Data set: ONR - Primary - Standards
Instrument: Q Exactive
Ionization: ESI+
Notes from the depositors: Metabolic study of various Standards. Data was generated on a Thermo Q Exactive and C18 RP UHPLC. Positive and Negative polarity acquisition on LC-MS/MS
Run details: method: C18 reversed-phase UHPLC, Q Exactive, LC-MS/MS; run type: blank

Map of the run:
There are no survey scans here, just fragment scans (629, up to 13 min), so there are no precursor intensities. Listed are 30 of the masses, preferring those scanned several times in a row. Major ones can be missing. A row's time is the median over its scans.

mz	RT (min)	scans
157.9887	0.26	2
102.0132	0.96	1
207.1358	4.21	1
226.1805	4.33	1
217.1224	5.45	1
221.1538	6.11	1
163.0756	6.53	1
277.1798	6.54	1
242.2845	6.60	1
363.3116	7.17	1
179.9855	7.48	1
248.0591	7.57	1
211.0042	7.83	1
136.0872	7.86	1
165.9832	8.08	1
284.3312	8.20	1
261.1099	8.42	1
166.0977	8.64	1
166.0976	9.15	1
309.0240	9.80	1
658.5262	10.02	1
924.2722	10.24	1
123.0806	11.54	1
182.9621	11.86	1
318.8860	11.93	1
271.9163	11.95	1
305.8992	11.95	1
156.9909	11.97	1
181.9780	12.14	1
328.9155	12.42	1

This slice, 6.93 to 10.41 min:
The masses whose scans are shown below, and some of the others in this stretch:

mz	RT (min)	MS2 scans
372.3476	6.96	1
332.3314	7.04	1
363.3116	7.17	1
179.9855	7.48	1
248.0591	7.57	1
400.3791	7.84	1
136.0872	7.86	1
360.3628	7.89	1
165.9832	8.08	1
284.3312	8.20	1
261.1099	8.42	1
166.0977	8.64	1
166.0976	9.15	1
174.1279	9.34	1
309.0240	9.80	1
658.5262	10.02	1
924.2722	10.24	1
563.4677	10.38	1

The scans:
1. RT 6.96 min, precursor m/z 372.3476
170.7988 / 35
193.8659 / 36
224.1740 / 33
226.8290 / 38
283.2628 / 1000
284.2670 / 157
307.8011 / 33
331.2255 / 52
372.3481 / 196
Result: The ion is C22H46NO3+.
Assigned peaks:
m/z 283.2628 C18H35O2+ (loss of C4H11NO)
m/z 372.3481 C22H46NO3+ (precursor)
Candidates for C22H46NO3 [M]+, with the chance of each:
2-hexadecanoyloxyethyl-(2-hydroxyethyl)-dimethylazanium, CCCCCCCCCCCCCCCC(=O)OCC[N+](C)(C)CCO, p=0.14
not listed, p=0.86

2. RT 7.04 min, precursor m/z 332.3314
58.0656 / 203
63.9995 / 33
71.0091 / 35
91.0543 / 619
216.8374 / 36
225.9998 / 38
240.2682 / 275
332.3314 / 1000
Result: The ion is C23H42N+. Class: Benzene and substituted derivatives.
Assigned peaks:
m/z 58.0656 C3H8N+
m/z 91.0543 C7H7+
m/z 240.2682 C16H34N+ (loss of C7H8)
m/z 332.3314 C23H42N+ (precursor)

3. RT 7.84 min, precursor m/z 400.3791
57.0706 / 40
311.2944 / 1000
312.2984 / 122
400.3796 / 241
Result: The ion is C24H50NO3+.
Assigned peaks:
m/z 57.0706 C4H9+
m/z 311.2944 C20H39O2+ (loss of C4H11NO)
m/z 400.3796 C24H50NO3+ (precursor)
Candidates for C24H50NO3 [M]+, with the chance of each:
2-hydroxyethyl-dimethyl-(2-octadecanoyloxyethyl)azanium, CCCCCCCCCCCCCCCCCC(=O)OCC[N+](C)(C)CCO, p=0.42
not listed, p=0.58

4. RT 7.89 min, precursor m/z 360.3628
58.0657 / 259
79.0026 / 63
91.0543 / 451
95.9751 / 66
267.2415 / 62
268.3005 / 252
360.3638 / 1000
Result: Cetalkonium, CCCCCCCCCCCCCCCC[N+](C)(C)Cc1ccccc1 or a close isomer (C25H46N, [M]+). Class: Benzene and substituted derivatives.
Assigned peaks:
m/z 58.0657 C3H8N+
m/z 91.0543 C7H7+
m/z 268.3005 C18H38N+ (loss of C7H8)
m/z 360.3638 C25H46N+ (precursor)

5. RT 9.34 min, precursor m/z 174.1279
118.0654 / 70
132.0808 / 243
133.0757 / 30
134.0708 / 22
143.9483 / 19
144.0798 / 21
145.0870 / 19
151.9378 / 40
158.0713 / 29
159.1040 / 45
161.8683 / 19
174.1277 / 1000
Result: C12H16N+; most likely C12H15N as [M+H]+. No structure assigned.
Assigned peaks:
m/z 118.0654 C8H8N+ (loss of C4H8)
m/z 132.0808 C9H10N+ (loss of C3H6)
m/z 159.1040 C11H13N+•
m/z 174.1277 C12H16N+ (precursor)

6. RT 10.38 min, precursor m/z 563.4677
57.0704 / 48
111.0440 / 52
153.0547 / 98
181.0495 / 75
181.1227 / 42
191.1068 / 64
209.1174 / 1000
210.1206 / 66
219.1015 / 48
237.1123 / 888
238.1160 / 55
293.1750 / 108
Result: The ion is C35H63O5+.
Assigned peaks:
m/z 57.0704 C4H9+
m/z 111.0440 C6H7O2+
m/z 153.0547 C8H9O3+
m/z 181.0495 C9H9O4+
m/z 181.1227 C11H17O2+
m/z 191.1068 C12H15O2+
m/z 209.1174 C12H17O3+
m/z 219.1015 C13H15O3+
m/z 237.1123 C13H17O4+
m/z 293.1750 C17H25O4+

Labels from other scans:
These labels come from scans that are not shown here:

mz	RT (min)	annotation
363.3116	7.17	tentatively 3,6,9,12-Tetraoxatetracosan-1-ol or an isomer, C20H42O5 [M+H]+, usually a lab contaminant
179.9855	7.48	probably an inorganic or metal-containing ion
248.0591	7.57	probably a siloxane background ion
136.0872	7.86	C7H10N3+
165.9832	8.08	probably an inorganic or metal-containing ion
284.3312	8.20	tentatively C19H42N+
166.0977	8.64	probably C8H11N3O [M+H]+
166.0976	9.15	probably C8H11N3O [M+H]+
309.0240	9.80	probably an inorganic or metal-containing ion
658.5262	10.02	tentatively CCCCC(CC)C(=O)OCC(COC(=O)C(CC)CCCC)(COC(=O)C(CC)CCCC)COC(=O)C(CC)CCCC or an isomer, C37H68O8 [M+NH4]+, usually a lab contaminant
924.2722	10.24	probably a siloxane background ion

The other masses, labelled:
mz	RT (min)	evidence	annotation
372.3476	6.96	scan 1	C22H46NO3+
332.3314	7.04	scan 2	C23H42N+
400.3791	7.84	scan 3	C24H50NO3+
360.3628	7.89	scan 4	Cetalkonium or an isomer, C25H46N [M]+, usually a lab contaminant
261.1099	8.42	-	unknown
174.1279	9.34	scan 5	probably C12H15N [M+H]+
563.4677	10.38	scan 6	C35H63O5+